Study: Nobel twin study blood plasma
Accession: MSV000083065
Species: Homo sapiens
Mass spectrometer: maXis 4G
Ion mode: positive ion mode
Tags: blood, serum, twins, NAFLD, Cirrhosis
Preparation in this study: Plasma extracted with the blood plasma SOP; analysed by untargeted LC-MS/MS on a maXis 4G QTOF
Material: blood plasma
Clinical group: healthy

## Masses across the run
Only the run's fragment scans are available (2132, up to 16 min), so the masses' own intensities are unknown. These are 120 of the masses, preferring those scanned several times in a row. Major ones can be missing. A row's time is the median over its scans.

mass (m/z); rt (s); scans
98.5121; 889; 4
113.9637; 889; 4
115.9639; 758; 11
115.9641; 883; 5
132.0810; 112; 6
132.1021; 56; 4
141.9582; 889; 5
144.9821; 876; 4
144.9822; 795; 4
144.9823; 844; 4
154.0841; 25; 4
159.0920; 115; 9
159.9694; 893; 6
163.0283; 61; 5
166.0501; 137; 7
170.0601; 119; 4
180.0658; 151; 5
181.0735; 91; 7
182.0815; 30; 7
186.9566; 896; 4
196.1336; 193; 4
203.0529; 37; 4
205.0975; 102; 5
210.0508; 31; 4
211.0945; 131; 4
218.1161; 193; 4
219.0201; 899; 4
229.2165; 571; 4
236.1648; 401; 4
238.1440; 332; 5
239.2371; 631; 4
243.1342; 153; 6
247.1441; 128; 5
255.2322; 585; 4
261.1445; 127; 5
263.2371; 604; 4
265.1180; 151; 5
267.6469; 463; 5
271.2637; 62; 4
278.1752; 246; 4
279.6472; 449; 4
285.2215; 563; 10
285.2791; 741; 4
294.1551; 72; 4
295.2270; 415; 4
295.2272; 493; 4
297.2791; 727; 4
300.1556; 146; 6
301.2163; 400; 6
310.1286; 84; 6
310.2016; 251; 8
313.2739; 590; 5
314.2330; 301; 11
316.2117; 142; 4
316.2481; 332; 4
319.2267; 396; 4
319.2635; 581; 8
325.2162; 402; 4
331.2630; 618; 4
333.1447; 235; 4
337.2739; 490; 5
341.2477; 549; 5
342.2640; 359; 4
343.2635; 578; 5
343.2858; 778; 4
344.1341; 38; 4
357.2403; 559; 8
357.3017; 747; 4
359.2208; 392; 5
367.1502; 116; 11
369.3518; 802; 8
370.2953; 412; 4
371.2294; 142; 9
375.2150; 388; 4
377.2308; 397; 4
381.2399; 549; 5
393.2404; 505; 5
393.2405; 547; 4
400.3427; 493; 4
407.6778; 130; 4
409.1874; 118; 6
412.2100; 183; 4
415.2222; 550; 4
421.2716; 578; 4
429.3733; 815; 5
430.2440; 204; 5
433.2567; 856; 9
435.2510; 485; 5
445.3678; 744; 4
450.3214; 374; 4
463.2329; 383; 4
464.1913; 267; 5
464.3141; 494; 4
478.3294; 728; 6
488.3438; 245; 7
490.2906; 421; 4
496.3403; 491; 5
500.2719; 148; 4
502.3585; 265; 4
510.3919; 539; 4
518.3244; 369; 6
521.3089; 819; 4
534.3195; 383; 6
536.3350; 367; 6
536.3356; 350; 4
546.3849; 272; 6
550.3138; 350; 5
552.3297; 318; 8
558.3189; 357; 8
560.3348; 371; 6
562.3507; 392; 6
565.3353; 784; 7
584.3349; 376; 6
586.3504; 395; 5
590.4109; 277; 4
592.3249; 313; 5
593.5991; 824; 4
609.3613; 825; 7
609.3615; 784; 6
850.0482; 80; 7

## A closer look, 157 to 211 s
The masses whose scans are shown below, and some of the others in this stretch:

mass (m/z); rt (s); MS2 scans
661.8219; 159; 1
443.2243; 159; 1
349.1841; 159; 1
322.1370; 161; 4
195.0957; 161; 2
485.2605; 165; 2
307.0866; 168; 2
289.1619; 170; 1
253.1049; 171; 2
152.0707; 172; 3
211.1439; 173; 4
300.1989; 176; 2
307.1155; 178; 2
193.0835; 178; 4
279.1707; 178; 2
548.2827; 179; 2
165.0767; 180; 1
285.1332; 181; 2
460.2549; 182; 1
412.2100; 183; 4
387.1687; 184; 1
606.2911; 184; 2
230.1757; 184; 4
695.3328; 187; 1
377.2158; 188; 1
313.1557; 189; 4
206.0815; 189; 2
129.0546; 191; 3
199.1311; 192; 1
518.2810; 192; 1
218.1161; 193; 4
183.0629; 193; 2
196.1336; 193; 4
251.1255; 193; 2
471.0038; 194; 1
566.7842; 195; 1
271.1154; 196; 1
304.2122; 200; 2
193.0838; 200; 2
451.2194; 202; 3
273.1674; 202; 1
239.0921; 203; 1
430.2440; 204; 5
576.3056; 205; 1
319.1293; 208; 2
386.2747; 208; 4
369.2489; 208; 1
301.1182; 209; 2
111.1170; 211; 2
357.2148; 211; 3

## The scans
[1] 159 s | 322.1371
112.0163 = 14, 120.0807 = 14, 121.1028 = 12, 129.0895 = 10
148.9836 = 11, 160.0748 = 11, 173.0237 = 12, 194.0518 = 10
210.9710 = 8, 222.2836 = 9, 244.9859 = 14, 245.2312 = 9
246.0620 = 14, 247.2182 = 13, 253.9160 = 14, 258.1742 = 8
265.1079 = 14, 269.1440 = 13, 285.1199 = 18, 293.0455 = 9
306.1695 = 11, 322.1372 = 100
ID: The ion is C13H21N3NaO5+. This ion alone may not settle the call.

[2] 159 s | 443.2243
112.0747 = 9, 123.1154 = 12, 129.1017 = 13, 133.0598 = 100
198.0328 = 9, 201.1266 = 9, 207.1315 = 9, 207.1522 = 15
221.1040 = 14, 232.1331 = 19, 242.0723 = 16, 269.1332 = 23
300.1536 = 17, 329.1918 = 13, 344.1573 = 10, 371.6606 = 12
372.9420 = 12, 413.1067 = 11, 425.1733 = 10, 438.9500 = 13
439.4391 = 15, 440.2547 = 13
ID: Ion formula probably C17H28N10NaO3+. Estimated probability 0.77.
Peak formulas, by exact mass: 344.1573 = C14H18N9O2+; 329.1918 = C12H22N10Na+; 269.1332 = C8H18N6NaO3+; 129.1017 = C6H13N2O+

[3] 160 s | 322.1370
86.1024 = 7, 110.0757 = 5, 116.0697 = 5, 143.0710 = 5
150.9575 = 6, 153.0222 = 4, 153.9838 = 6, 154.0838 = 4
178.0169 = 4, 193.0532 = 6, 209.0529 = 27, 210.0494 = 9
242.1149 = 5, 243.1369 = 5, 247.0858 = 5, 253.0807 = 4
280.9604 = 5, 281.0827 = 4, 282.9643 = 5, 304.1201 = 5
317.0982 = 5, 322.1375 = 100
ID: The ion is C13H21N3NaO5+. This ion alone may not settle the call.

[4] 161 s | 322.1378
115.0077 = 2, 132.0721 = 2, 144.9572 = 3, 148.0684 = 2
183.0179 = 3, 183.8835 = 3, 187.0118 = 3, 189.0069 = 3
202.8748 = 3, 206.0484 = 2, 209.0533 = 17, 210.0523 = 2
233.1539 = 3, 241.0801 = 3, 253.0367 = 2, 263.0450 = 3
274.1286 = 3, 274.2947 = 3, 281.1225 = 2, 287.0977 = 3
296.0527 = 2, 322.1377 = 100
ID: The ion is C13H21N3NaO5+. This ion alone may not settle the call.

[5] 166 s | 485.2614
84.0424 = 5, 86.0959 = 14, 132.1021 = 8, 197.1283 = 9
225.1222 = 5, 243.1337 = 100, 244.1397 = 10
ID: Ion formula probably C22H37N4O8+. A better scan would help confirm this. Estimated probability 0.87.
Peak formulas, by exact mass: 243.1337 = C11H19N2O4+; 197.1283 = C10H17N2O2+; 132.1021 = C6H14NO2+; 86.0959 = C5H12N+

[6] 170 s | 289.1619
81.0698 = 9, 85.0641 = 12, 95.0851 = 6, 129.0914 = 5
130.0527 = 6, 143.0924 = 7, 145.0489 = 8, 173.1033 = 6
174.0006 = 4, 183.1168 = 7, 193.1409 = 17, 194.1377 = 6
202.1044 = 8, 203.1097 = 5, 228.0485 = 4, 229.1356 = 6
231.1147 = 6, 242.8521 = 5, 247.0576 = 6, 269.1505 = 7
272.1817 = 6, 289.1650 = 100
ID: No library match. No confident formula. By mass alone: 173.1033 C6H13N4O2+, 143.0924 C5H11N4O+, 95.0851 C7H11+, 81.0698 C6H9+.

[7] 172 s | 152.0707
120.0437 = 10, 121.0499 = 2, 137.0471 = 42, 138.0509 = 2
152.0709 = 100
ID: [M+H]+ of C8H9NO2, probably 4-(Methylamino)benzoic acid, CNc1ccc(C(=O)O)cc1. Estimated probability 0.74. Class: Benzene and substituted derivatives.
Structure candidates for C8H9NO2 [M+H]+, most likely first: 4-(Methylamino)benzoic acid, CNc1ccc(C(=O)O)cc1, p=0.74; something else, p=0.26
Peak formulas, by exact mass: 152.0709 = C8H10NO2+ (precursor); 137.0471 = C7H7NO2+•; 120.0437 = C7H6NO+ (loss of CH4O)

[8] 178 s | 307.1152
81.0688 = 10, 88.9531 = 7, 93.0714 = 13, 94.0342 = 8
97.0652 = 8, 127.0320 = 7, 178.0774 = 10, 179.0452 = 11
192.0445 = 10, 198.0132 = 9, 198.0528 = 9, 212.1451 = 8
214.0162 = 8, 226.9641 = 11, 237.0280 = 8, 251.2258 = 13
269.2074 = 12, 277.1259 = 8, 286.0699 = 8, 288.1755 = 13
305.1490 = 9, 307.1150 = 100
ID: Ion formula probably C14H20NaO6+. This ion alone may not settle the call.

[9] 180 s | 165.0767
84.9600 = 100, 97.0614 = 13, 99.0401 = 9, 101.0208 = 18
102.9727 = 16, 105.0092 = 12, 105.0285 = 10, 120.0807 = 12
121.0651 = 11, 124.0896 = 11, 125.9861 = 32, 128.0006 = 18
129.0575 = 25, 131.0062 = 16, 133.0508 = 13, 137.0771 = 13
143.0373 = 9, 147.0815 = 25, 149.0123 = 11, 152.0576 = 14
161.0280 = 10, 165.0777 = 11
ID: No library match. No confident formula. Mass differences fit CH4O to 133.0508. By mass alone: 133.0508 C6H5N4+, 120.0807 C8H10N+.

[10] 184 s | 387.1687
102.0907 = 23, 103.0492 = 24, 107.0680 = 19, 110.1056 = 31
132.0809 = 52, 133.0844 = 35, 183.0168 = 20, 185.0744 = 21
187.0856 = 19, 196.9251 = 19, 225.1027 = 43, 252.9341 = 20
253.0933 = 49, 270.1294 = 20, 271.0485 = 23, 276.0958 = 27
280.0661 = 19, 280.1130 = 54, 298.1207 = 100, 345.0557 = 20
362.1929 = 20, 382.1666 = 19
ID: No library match. No confident formula. By mass alone: 132.0809 C9H10N+.

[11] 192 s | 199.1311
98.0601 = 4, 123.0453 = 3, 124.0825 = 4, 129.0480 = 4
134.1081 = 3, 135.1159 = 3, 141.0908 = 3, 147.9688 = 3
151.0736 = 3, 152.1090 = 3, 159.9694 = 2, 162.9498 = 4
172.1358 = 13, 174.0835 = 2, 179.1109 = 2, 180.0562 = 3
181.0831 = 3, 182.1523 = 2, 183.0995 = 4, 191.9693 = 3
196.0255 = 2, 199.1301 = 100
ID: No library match. No confident formula. Mass differences fit CH2O2 + H2O to 135.1159. By mass alone: 141.0908 C8H13O2+.

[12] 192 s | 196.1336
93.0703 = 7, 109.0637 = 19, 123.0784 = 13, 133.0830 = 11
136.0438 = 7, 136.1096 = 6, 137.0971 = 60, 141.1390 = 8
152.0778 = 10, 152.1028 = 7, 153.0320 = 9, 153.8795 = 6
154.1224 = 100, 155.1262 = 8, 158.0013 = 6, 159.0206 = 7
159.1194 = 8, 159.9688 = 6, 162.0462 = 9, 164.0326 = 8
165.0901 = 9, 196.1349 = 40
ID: The ion is C11H18NO2+. Estimated probability 0.96.
Peak formulas, by exact mass: 196.1349 = C11H18NO2+ (precursor); 165.0901 = C10H13O2+ (loss of CH5N); 154.1224 = C9H16NO+ (loss of C2H2O); 137.0971 = C9H13O+ (loss of C2H5NO); 93.0703 = C7H9+

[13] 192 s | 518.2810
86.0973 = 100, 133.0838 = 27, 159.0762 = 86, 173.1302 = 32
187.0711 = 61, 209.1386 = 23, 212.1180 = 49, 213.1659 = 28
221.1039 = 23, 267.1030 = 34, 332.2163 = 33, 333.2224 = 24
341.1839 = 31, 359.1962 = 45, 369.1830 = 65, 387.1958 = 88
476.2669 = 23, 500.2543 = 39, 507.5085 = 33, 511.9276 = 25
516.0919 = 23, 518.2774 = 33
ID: Ion formula probably C22H40N5O9+. The call may need more than this one scan. Estimated probability 0.60.
Peak formulas, by exact mass: 518.2774 = C22H40N5O9+ (precursor); 359.1962 = C20H27N2O4+; 341.1839 = C17H27NO6+•; 221.1039 = C10H13N4O2+; 212.1180 = C13H14N3+; 209.1386 = C9H21O5+; 187.0711 = C7H11N2O4+; 159.0762 = C6H11N2O3+; 86.0973 = C5H12N+

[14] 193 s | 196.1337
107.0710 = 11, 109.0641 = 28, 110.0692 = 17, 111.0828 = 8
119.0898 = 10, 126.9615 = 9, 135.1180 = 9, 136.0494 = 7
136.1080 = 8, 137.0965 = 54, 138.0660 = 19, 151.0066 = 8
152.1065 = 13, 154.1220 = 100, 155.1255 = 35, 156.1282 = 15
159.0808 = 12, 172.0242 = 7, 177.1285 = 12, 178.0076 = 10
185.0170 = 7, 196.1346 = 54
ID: The ion is C11H18NO2+. Estimated probability 0.95.
Peak formulas, by exact mass: 196.1346 = C11H18NO2+ (precursor); 154.1220 = C9H16NO+ (loss of C2H2O); 152.1065 = C9H14NO+ (loss of C2H4O); 137.0965 = C9H13O+ (loss of C2H5NO); 109.0641 = C7H9O+ (loss of C4H9NO)

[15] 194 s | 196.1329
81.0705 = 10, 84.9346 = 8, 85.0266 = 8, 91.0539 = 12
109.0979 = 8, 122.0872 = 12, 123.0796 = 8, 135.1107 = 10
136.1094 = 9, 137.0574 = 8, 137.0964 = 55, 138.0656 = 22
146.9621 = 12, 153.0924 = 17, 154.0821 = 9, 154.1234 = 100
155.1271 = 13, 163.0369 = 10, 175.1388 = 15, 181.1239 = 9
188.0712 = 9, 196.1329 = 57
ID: The ion is C11H18NO2+. Estimated probability 0.98.
Peak formulas, by exact mass: 196.1329 = C11H18NO2+ (precursor); 154.1234 = C9H16NO+ (loss of C2H2O); 137.0964 = C9H13O+ (loss of C2H5NO); 123.0796 = C8H11O+ (loss of C3H7NO); 91.0539 = C7H7+; 81.0705 = C6H9+

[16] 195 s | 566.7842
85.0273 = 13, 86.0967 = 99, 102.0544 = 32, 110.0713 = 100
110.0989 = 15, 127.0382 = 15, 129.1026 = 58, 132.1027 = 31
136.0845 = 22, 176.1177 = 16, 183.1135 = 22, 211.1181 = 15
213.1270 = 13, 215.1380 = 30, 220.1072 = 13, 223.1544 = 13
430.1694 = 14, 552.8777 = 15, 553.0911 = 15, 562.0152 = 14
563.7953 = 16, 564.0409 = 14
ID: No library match. No confident formula. By mass alone: 129.1026 C6H13N2O+, 110.0713 C5H8N3+, 102.0544 C4H8NO2+, 86.0967 C5H12N+.

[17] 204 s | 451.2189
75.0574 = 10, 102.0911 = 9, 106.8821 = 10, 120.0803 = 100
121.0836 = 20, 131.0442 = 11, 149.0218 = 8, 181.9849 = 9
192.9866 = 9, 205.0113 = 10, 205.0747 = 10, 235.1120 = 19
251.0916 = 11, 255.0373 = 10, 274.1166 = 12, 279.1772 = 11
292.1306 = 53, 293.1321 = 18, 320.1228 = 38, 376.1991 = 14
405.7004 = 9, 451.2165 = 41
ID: Ion formula probably C21H31N4O7+. Estimated probability 0.55.
Peak formulas, by exact mass: 451.2165 = C21H31N4O7+ (precursor); 376.1991 = C20H28N2O5+•; 292.1306 = C16H20O5+•; 274.1166 = C11H18N2O6+•; 251.0916 = C13H15O5+; 235.1120 = C17H15O+; 131.0442 = C4H7N2O3+; 120.0803 = C8H10N+; 102.0911 = C5H12NO+

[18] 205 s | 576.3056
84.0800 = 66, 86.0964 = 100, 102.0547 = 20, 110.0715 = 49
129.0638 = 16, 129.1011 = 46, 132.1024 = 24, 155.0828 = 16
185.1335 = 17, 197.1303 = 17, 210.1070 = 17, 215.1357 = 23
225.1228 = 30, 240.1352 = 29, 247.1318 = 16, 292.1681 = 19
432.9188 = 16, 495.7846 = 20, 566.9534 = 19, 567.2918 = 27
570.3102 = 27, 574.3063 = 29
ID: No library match. No confident formula. By mass alone: 132.1024 C6H14NO2+, 110.0715 C5H8N3+, 102.0547 C4H8NO2+, 86.0964 C5H12N+.

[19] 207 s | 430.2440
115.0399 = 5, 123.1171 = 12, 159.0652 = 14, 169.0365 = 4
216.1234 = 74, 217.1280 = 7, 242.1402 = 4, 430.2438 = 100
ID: Ion C21H36NO8+, likely [M+H]+ of C21H35NO8; structure open. Estimated probability 0.98. Class: Carboxylic acids and derivatives.
Structure candidates for C21H35NO8 [M+H]+, most likely first: COC(=O)CCC(=O)OCCN1C(C)(C)CC(OC(=O)CCC(=O)OC)CC1(C)C, p=0.55; something else, p=0.45
Peak formulas, by exact mass: 430.2438 = C21H36NO8+ (precursor); 216.1234 = C10H18NO4+; 159.0652 = C7H11O4+; 123.1171 = C9H15+; 115.0399 = C5H7O3+

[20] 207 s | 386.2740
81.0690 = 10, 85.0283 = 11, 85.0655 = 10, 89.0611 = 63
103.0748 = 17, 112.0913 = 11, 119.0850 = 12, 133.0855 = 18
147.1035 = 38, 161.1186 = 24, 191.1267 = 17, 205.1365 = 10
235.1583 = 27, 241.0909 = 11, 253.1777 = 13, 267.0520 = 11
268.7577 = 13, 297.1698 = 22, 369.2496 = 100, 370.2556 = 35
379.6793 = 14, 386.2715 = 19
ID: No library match. No confident formula. By mass alone: 119.0850 C9H11+, 85.0283 C4H5O2+.

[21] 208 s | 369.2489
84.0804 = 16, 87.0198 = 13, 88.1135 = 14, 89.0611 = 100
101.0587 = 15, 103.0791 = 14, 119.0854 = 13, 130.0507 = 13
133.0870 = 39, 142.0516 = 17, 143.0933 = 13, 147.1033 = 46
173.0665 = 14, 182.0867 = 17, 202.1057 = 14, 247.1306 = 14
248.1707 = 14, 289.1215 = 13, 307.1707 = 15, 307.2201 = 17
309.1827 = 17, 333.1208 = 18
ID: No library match. No confident formula. By mass alone: 119.0854 C9H11+, 84.0804 C5H10N+.

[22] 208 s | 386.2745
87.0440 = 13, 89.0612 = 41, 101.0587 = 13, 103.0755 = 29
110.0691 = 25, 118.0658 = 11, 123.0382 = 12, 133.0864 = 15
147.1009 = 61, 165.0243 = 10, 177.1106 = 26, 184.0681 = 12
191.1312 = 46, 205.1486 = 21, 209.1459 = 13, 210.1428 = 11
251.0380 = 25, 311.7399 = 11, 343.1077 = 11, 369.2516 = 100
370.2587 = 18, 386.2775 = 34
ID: Ion formula probably C17H40NO8+. The call may need more than this one scan.

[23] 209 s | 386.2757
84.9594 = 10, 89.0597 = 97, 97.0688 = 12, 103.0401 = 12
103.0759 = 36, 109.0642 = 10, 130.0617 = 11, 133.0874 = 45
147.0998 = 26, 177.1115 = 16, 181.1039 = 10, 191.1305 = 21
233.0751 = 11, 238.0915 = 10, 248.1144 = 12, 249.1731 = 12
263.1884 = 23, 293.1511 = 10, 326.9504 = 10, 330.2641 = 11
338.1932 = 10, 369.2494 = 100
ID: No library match. No confident formula. Mass differences fit NH3 to 369.2494. By mass alone: 103.0759 C5H11O2+, 89.0597 C4H9O2+.

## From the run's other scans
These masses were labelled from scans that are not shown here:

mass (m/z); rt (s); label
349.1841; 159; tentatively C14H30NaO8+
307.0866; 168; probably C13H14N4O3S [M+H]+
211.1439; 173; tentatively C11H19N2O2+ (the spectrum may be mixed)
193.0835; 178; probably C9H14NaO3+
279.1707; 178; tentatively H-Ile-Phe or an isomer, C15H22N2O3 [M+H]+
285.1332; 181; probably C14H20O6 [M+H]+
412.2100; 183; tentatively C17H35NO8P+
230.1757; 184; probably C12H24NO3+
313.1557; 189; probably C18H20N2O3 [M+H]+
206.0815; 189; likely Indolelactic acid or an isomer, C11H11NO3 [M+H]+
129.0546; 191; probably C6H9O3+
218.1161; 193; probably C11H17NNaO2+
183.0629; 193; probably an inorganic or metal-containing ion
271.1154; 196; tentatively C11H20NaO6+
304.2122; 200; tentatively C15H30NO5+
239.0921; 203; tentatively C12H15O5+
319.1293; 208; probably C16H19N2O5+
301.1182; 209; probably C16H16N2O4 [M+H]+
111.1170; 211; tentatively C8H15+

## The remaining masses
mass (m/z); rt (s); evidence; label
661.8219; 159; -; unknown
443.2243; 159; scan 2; tentatively C17H28N10NaO3+
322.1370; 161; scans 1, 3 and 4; probably C13H21N3NaO5+
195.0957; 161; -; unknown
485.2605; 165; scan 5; tentatively C22H37N4O8+
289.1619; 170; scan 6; unknown
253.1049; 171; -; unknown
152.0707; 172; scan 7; likely 4-(Methylamino)benzoic acid, C8H9NO2 [M+H]+
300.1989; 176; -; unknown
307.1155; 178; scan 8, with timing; probably [M+Na]+ of the molecule that gives 285.1332 (C14H20O6)
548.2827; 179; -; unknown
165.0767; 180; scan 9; unknown
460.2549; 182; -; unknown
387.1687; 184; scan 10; unknown
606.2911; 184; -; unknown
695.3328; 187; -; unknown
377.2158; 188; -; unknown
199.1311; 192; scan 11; unknown
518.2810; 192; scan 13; tentatively C22H40N5O9+
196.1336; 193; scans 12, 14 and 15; C11H18NO2+
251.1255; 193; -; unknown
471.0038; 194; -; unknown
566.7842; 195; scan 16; unknown
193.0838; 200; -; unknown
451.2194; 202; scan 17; tentatively C21H31N4O7+
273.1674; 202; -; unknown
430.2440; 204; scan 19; probably C21H35NO8 [M+H]+
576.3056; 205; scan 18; unknown
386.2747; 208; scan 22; tentatively C17H40NO8+
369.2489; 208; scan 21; unknown
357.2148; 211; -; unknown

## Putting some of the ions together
- At 181 s, 2 masses probably come from one molecule, C14H20O6: 285.1332 [M+H]+ and 307.1155 [M+Na]+.